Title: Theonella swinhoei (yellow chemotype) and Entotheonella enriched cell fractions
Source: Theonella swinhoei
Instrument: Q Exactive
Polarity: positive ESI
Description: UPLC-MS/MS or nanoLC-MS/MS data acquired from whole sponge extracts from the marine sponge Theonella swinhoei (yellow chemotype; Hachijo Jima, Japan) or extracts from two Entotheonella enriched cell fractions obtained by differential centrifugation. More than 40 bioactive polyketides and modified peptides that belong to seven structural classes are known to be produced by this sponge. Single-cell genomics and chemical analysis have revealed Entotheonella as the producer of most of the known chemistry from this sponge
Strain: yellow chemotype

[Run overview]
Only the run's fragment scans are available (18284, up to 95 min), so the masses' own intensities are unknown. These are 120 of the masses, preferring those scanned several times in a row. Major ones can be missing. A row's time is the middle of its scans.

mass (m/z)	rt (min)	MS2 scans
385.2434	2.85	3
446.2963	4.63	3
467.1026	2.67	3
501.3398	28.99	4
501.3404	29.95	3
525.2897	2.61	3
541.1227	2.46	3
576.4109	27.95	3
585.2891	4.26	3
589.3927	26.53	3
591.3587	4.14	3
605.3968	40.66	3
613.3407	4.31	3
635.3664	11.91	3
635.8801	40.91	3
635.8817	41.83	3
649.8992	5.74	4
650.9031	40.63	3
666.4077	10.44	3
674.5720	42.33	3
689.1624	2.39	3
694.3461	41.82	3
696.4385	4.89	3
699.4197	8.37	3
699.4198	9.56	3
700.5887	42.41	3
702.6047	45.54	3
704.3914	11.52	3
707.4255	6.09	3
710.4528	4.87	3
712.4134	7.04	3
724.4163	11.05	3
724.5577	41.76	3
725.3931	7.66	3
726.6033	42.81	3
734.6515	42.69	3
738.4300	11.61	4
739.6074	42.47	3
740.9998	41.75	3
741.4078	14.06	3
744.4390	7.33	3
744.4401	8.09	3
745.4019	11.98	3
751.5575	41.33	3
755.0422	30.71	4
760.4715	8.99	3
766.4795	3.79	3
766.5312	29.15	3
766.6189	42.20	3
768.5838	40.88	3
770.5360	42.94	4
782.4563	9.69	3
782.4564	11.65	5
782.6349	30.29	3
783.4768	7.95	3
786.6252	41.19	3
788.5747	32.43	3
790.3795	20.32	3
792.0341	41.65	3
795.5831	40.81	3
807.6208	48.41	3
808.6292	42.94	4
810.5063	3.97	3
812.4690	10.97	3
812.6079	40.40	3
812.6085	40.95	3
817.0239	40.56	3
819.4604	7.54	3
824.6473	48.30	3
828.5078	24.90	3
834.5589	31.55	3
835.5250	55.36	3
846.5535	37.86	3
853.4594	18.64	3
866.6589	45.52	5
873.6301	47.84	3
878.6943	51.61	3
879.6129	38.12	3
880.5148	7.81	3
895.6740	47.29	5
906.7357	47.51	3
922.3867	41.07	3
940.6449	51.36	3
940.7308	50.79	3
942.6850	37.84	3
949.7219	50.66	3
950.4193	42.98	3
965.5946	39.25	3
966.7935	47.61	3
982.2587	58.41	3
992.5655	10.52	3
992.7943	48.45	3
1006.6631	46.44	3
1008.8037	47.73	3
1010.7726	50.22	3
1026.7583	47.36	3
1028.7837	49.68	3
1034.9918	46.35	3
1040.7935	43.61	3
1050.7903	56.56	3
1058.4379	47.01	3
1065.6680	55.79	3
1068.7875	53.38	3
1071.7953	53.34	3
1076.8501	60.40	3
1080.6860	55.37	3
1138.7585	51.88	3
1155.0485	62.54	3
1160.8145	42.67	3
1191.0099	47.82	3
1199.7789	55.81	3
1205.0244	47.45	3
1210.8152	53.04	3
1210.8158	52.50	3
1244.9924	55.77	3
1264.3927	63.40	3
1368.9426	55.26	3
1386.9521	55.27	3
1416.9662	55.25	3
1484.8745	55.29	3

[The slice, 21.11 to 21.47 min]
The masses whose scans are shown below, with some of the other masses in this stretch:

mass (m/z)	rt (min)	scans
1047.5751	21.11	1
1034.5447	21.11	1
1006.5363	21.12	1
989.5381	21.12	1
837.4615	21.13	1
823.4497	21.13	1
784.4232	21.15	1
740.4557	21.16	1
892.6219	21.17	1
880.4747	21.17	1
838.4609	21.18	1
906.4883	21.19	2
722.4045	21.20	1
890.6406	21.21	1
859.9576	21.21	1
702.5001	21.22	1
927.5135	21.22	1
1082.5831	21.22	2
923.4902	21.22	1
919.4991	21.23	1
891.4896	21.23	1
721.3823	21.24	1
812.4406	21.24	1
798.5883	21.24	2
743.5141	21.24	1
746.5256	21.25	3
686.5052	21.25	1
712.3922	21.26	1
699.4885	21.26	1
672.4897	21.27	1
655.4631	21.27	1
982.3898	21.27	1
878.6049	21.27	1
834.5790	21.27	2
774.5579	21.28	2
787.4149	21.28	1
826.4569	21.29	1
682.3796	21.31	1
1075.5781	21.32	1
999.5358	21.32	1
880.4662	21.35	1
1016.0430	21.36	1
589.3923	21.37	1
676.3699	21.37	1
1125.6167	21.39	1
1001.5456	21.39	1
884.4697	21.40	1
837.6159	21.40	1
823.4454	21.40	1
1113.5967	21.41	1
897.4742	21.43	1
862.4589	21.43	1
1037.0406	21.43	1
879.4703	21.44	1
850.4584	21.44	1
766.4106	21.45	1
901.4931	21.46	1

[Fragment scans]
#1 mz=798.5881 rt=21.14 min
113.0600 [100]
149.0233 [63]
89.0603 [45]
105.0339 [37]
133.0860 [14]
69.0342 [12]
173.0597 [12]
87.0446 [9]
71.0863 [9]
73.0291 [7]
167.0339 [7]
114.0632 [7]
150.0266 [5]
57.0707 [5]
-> Small ions: 89.0603 C4H9O2+, 87.0446 C4H7O2+, 73.0291 C3H5O2+, 71.0863 C5H11+, 57.0707 C4H9+. Often a marker: 89.0603 (polyethylene glycol unit); isomers are possible. No formula scored well. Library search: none.

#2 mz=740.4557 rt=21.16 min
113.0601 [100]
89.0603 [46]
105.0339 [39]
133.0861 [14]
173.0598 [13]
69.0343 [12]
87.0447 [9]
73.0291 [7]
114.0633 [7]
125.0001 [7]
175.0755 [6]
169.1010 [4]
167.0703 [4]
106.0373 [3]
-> Ion formula probably C34H71KNO13+. This ion alone may not settle the call.
Assigned peaks:
  175.0755 C11H11O2+
  125.0001 C4H6KO2+
  113.0601 C6H9O2+
  105.0339 C7H5O+
  89.0603 C4H9O2+
  87.0447 C4H7O2+
  73.0291 C3H5O2+
  69.0343 C4H5O+

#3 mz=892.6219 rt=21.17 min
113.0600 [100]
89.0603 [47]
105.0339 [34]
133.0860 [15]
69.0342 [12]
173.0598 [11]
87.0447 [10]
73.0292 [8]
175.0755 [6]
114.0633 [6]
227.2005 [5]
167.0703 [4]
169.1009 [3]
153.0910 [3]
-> Tentatively CCCCCCCCCCCC(=O)OCCOCCOCCOCCOCCOCCOCCOCCOCCOCCOCCOCCOCCOCCOCCOC or a related isomer (C43H86O17, [M+NH4]+).
Ranked candidates for C43H86O17 [M+NH4]+:
  CCCCCCCCCCCC(=O)OCCOCCOCCOCCOCCOCCOCCOCCOCCOCCOCCOCCOCCOCCOCCOC, p=0.40
  other, p=0.60
Assigned peaks:
  227.2005 C14H27O2+
  175.0755 C11H11O2+
  113.0600 C6H9O2+
  105.0339 C7H5O+
  89.0603 C4H9O2+
  87.0447 C4H7O2+
  73.0292 C3H5O2+
  69.0342 C4H5O+

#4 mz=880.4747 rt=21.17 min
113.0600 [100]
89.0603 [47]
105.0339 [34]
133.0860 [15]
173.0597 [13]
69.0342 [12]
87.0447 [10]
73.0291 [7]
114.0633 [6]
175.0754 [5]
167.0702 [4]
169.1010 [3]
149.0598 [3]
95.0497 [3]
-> Ion formula probably C45H70NO16+.
Assigned peaks:
  175.0754 C11H11O2+
  167.0702 C9H11O3+
  113.0600 C6H9O2+
  105.0339 C7H5O+
  89.0603 C4H9O2+
  87.0447 C4H7O2+
  73.0291 C3H5O2+
  69.0342 C4H5O+

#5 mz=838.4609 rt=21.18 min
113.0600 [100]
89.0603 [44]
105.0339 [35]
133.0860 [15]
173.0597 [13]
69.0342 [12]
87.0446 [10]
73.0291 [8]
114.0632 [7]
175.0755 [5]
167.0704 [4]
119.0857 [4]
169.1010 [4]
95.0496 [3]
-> Small ions: 89.0603 C4H9O2+, 87.0446 C4H7O2+, 73.0291 C3H5O2+. Often a marker: 89.0603 (polyethylene glycol unit); isomers are possible. No formula scored well. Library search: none.

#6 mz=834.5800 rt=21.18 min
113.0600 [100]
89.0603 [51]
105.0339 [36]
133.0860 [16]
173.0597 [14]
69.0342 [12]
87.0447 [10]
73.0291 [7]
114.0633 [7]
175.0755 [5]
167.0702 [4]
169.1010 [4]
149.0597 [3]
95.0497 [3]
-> Ion formula probably C40H84NO16+.
Ranked candidates for C40H80O16 [M+NH4]+:
  CCCCCCCCCCCC(=O)OCCOCCOCCOCCOCCOCCOCCOCCOCCOCCOCCOCCOCCOCCO, p=0.14
  other, p=0.86
Assigned peaks:
  175.0755 C11H11O2+
  113.0600 C6H9O2+
  105.0339 C7H5O+
  89.0603 C4H9O2+
  87.0447 C4H7O2+
  73.0291 C3H5O2+
  69.0342 C4H5O+

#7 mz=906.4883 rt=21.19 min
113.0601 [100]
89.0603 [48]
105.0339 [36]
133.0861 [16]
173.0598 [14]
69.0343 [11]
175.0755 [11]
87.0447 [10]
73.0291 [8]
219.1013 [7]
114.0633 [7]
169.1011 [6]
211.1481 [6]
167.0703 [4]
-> Ion formula probably C47H72NO16+.
Assigned peaks:
  219.1013 C13H15O3+
  211.1481 C16H19+
  175.0755 C11H11O2+
  169.1011 C13H13+
  167.0703 C9H11O3+
  113.0601 C6H9O2+
  105.0339 C7H5O+
  89.0603 C4H9O2+
  87.0447 C4H7O2+
  73.0291 C3H5O2+
  69.0343 C4H5O+

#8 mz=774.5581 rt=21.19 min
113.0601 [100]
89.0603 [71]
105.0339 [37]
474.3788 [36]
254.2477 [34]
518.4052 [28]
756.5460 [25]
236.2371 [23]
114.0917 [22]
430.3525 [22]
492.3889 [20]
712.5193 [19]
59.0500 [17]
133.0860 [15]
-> Mass differences fit H2O to 756.5460. Small ions: 89.0603 C4H9O2+, 59.0500 C3H7O+. Often a marker: 89.0603 (polyethylene glycol unit); isomers are possible. No formula scored well. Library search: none.

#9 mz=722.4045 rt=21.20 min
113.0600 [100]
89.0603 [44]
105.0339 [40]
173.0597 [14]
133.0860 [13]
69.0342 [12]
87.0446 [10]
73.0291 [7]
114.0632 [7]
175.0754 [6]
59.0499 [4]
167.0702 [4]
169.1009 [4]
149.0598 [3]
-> Small ions: 89.0603 C4H9O2+, 87.0446 C4H7O2+, 73.0291 C3H5O2+. Often a marker: 89.0603 (polyethylene glycol unit); isomers are possible. No formula scored well. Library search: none.

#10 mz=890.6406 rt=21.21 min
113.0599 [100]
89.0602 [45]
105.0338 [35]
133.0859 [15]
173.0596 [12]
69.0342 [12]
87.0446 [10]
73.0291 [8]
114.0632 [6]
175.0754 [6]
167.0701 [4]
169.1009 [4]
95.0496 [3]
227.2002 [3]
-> Small ions: 89.0602 C4H9O2+, 87.0446 C4H7O2+, 73.0291 C3H5O2+. Often a marker: 89.0602 (polyethylene glycol unit); isomers are possible. No formula scored well. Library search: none.

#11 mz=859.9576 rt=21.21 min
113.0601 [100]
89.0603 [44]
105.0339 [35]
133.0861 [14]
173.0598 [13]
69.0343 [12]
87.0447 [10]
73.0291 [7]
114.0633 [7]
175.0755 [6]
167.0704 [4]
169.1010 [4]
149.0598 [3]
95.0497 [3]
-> Small ions: 89.0603 C4H9O2+, 87.0447 C4H7O2+, 73.0291 C3H5O2+. Often a marker: 89.0603 (polyethylene glycol unit); isomers are possible. No formula scored well. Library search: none.

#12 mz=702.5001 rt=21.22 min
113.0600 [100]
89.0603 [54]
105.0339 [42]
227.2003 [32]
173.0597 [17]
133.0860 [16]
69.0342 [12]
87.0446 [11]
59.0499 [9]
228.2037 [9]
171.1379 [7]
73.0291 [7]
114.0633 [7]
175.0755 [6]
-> [M+NH4]+ of C34H68O13; probably CCCCCCCCCCCC(=O)OCCOCCOCCOCCOCCOCCOCCOCCOCCOCCOCCO or a near isomer.
Assigned peaks:
  227.2003 C14H27O2+
  175.0755 C11H11O2+
  171.1379 C10H19O2+
  113.0600 C6H9O2+
  105.0339 C7H5O+
  89.0603 C4H9O2+
  87.0446 C4H7O2+
  73.0291 C3H5O2+
  69.0342 C4H5O+
  59.0499 C3H7O+

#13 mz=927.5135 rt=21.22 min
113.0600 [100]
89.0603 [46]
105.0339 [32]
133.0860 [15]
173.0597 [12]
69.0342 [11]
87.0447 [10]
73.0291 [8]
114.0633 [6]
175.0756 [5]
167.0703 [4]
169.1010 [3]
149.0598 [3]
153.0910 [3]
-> Small ions: 89.0603 C4H9O2+, 87.0447 C4H7O2+, 73.0291 C3H5O2+. Often a marker: 89.0603 (polyethylene glycol unit); isomers are possible. No formula scored well. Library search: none.

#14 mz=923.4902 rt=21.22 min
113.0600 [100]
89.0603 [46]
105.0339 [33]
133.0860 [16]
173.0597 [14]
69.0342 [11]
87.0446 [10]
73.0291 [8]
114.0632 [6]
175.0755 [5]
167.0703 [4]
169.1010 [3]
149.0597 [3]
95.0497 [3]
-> Small ions: 89.0603 C4H9O2+, 87.0446 C4H7O2+, 73.0291 C3H5O2+. Often a marker: 89.0603 (polyethylene glycol unit); isomers are possible. No formula scored well. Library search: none.

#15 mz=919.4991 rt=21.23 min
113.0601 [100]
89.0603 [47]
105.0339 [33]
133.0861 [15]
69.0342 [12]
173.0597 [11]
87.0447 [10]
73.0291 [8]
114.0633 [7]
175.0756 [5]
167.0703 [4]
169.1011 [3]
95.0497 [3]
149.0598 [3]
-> Small ions: 89.0603 C4H9O2+, 87.0447 C4H7O2+, 73.0291 C3H5O2+. Often a marker: 89.0603 (polyethylene glycol unit); isomers are possible. No formula scored well. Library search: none.

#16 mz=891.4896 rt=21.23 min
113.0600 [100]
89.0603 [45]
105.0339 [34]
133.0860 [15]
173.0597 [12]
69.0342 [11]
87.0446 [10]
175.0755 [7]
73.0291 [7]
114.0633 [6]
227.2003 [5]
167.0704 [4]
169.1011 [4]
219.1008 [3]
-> Small ions: 89.0603 C4H9O2+, 87.0446 C4H7O2+, 73.0291 C3H5O2+. Often a marker: 89.0603 (polyethylene glycol unit); isomers are possible. No formula scored well. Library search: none.

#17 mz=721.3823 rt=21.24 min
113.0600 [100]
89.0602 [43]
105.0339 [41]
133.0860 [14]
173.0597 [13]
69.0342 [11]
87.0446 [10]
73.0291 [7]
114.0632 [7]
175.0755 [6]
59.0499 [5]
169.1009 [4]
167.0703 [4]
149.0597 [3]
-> Small ions: 89.0602 C4H9O2+, 87.0446 C4H7O2+, 73.0291 C3H5O2+. Often a marker: 89.0602 (polyethylene glycol unit); isomers are possible. Candidate ion formulas, none certain: C38H57O13+ 0.21; C35H61O13S+ 0.14. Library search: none.

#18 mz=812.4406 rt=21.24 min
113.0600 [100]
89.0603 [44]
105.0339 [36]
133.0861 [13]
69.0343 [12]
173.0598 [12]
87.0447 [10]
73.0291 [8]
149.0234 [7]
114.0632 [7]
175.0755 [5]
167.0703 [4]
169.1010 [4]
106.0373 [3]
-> Small ions: 89.0603 C4H9O2+, 87.0447 C4H7O2+, 73.0291 C3H5O2+. Often a marker: 89.0603 (polyethylene glycol unit); isomers are possible. No formula scored well. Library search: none.

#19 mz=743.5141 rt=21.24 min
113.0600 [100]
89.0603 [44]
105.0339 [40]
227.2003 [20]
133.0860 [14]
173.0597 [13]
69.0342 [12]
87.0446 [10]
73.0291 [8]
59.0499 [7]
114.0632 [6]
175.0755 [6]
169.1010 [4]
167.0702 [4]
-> Ion formula probably C37H75O14+.
Ranked candidates for C37H74O14 [M+H]+:
  CCCCCCCCCCCC(=O)OCCOCCOCCOCCOCCOCCOCCOCCOCCOCCOCCOCCOC, p=0.39
  other, p=0.61
Assigned peaks:
  227.2003 C14H27O2+
  175.0755 C11H11O2+
  169.1010 C13H13+
  113.0600 C6H9O2+
  105.0339 C7H5O+
  89.0603 C4H9O2+
  87.0446 C4H7O2+
  73.0291 C3H5O2+
  69.0342 C4H5O+
  59.0499 C3H7O+

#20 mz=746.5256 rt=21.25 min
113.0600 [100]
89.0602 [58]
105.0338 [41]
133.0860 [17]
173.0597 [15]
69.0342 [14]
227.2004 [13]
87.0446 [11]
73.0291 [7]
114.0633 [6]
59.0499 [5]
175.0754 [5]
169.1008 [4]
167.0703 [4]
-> Ion formula probably C36H76NO14+.
Ranked candidates for C36H72O14 [M+NH4]+:
  CCCCCCCCCCCC(=O)OCCOCCOCCOCCOCCOCCOCCOCCOCCOCCOCCOCCO, p=0.34
  other, p=0.66
Assigned peaks:
  227.2004 C14H27O2+
  175.0754 C11H11O2+
  169.1008 C13H13+
  167.0703 C9H11O3+
  113.0600 C6H9O2+
  105.0338 C7H5O+
  89.0602 C4H9O2+
  87.0446 C4H7O2+
  73.0291 C3H5O2+
  69.0342 C4H5O+
  59.0499 C3H7O+

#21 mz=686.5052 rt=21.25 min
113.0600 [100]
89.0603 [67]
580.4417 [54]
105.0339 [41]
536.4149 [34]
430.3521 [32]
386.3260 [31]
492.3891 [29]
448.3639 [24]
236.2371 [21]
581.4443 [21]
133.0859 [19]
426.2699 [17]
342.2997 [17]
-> Ion formula probably C34H72NO12+. The call may need more than this one scan.
Assigned peaks:
  580.4417 C30H62NO9+ (loss of C4H10O3)
  536.4149 C28H58NO8+ (loss of C6H14O4)
  492.3891 C26H54NO7+ (loss of C8H18O5)
  448.3639 C24H50NO6+
  426.2699 C19H40NO9+
  342.2997 C20H40NO3+
  236.2371 C16H30N+
  113.0600 C6H9O2+
  105.0339 C7H5O+
  89.0603 C4H9O2+

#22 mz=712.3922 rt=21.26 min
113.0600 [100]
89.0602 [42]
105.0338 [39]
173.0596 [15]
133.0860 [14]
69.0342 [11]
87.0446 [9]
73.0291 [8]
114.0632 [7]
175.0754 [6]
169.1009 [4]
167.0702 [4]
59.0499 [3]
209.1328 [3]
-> Small ions: 89.0602 C4H9O2+, 87.0446 C4H7O2+, 73.0291 C3H5O2+. Often a marker: 89.0602 (polyethylene glycol unit); isomers are possible. Candidate ion formulas, none certain: C36H58NO13+ 0.28. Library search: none.

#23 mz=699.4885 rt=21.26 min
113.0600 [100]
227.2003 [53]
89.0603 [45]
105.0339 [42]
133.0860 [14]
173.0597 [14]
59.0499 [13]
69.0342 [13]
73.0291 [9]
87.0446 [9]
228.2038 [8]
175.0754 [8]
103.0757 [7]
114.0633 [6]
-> [M+H]+ of C35H70O13; probably CCCCCCCCCCCC(=O)OCCOCCOCCOCCOCCOCCOCCOCCOCCOCCOCCOC or a near isomer.
Assigned peaks:
  227.2003 C14H27O2+
  175.0754 C11H11O2+
  113.0600 C6H9O2+
  105.0339 C7H5O+
  103.0757 C5H11O2+
  89.0603 C4H9O2+
  87.0446 C4H7O2+
  73.0291 C3H5O2+
  69.0342 C4H5O+
  59.0499 C3H7O+

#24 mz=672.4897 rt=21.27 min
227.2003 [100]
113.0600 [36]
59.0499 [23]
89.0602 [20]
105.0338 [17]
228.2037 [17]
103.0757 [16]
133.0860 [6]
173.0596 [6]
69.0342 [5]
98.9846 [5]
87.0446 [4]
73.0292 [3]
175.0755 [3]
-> Tentatively CCCCCCCCCCCC(=O)OCCOCCOCCOCCOCCOCCOCCOCCOCCOCCOC or a related isomer (C33H66O12, [M+NH4]+).
Assigned peaks:
  227.2003 C14H27O2+
  113.0600 C6H9O2+
  105.0338 C7H5O+
  103.0757 C5H11O2+
  89.0602 C4H9O2+
  87.0446 C4H7O2+
  69.0342 C4H5O+
  59.0499 C3H7O+

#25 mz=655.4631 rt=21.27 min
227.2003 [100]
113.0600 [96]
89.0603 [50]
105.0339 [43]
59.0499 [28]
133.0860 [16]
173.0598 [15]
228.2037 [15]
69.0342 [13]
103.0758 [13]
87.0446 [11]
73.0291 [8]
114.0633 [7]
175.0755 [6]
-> Ion formula probably C33H67O12+. This ion alone may not settle the call.
Assigned peaks:
  227.2003 C14H27O2+
  175.0755 C11H11O2+
  113.0600 C6H9O2+
  105.0339 C7H5O+
  103.0758 C5H11O2+
  89.0603 C4H9O2+
  87.0446 C4H7O2+
  73.0291 C3H5O2+
  69.0342 C4H5O+
  59.0499 C3H7O+

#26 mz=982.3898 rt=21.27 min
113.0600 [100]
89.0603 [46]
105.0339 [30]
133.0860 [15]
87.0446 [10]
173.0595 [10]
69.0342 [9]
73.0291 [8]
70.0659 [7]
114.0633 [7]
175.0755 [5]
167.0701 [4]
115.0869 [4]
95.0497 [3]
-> Small ions: 89.0603 C4H9O2+, 87.0446 C4H7O2+, 73.0291 C3H5O2+, 70.0659 C4H8N+. Often a marker: 89.0603 (polyethylene glycol unit); isomers are possible. No formula scored well. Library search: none.

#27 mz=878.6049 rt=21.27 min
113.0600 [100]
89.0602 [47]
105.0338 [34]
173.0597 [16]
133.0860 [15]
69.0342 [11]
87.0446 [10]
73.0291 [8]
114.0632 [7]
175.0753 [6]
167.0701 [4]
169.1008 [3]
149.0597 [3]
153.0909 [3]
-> Small ions: 89.0602 C4H9O2+, 87.0446 C4H7O2+, 73.0291 C3H5O2+. Often a marker: 89.0602 (polyethylene glycol unit); isomers are possible. No formula scored well. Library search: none.

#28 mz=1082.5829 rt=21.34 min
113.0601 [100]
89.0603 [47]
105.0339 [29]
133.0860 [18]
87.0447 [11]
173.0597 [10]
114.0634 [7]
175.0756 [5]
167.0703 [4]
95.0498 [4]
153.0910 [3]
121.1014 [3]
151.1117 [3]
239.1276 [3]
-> Small ions: 89.0603 C4H9O2+, 87.0447 C4H7O2+. Often a marker: 89.0603 (polyethylene glycol unit); isomers are possible. No formula scored well. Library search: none.

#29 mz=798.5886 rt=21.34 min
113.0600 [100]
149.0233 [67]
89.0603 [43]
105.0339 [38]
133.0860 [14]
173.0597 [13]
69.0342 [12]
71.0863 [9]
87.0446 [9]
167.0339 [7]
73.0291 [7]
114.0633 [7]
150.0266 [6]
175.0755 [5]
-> Small ions: 89.0603 C4H9O2+, 87.0446 C4H7O2+, 73.0291 C3H5O2+, 71.0863 C5H11+. Often a marker: 89.0603 (polyethylene glycol unit); isomers are possible. No formula scored well. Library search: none.

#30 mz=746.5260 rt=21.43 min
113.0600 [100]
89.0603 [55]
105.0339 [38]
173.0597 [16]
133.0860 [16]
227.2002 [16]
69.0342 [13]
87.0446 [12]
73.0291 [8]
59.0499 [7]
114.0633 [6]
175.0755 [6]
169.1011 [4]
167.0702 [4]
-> Ion formula probably C36H76NO14+.
Ranked candidates for C36H72O14 [M+NH4]+:
  CCCCCCCCCCCC(=O)OCCOCCOCCOCCOCCOCCOCCOCCOCCOCCOCCOCCO, p=0.34
  other, p=0.66
Assigned peaks:
  227.2002 C14H27O2+
  175.0755 C11H11O2+
  169.1011 C13H13+
  113.0600 C6H9O2+
  105.0339 C7H5O+
  89.0603 C4H9O2+
  87.0446 C4H7O2+
  73.0291 C3H5O2+
  69.0342 C4H5O+
  59.0499 C3H7O+

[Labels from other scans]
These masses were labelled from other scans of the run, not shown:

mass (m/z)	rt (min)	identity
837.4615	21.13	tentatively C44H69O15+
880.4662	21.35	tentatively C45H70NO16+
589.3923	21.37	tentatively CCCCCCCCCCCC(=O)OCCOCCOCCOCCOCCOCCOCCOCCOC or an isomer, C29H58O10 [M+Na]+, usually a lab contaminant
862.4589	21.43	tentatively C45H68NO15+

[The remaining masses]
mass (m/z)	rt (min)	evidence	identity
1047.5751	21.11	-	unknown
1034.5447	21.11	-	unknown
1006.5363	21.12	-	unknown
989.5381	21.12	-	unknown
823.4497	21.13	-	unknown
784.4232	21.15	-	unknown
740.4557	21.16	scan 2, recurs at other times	tentatively C34H71KNO13+ (perhaps background, or a peak's tail)
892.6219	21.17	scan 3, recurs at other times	tentatively CCCCCCCCCCCC(=O)OCCOCCOCCOCCOCCOCCOCCOCCOCCOCCOCCOCCOCCOCCOCCOC or an isomer, C43H86O17 [M+NH4]+, usually a lab contaminant (perhaps background, or a peak's tail)
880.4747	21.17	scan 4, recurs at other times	tentatively C45H70NO16+ (perhaps background, or a peak's tail)
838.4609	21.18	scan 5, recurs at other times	unknown (perhaps background, or a peak's tail)
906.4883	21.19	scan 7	tentatively C47H72NO16+
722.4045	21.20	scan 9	unknown
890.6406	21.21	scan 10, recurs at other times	unknown (perhaps background, or a peak's tail)
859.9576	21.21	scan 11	unknown
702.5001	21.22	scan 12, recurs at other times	likely CCCCCCCCCCCC(=O)OCCOCCOCCOCCOCCOCCOCCOCCOCCOCCOCCO or an isomer, C34H68O13 [M+NH4]+, usually a lab contaminant (perhaps background, or a peak's tail)
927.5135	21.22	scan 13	unknown
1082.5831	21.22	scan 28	unknown
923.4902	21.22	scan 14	unknown
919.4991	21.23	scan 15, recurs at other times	unknown (perhaps background, or a peak's tail)
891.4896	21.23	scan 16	unknown
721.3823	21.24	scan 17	unknown
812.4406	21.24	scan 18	unknown
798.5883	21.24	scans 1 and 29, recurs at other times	unknown (perhaps background, or a peak's tail)
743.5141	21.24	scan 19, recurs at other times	tentatively C37H75O14+ (perhaps background, or a peak's tail)
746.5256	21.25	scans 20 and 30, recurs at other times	tentatively C36H76NO14+ (perhaps background, or a peak's tail)
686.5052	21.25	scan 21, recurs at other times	tentatively C34H72NO12+ (perhaps background, or a peak's tail)
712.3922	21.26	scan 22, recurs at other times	unknown (perhaps background, or a peak's tail)
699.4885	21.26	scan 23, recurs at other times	likely CCCCCCCCCCCC(=O)OCCOCCOCCOCCOCCOCCOCCOCCOCCOCCOCCOC or an isomer, C35H70O13 [M+H]+, usually a lab contaminant (perhaps background, or a peak's tail)
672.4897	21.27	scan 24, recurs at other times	tentatively CCCCCCCCCCCC(=O)OCCOCCOCCOCCOCCOCCOCCOCCOCCOCCOC or an isomer, C33H66O12 [M+NH4]+, usually a lab contaminant (perhaps background, or a peak's tail)
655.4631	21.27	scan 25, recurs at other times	tentatively C33H67O12+ (perhaps background, or a peak's tail)
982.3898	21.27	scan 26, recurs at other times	unknown (perhaps background, or a peak's tail)
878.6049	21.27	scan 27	unknown
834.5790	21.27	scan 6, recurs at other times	tentatively C40H84NO16+ (perhaps background, or a peak's tail)
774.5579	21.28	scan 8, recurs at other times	unknown (perhaps background, or a peak's tail)
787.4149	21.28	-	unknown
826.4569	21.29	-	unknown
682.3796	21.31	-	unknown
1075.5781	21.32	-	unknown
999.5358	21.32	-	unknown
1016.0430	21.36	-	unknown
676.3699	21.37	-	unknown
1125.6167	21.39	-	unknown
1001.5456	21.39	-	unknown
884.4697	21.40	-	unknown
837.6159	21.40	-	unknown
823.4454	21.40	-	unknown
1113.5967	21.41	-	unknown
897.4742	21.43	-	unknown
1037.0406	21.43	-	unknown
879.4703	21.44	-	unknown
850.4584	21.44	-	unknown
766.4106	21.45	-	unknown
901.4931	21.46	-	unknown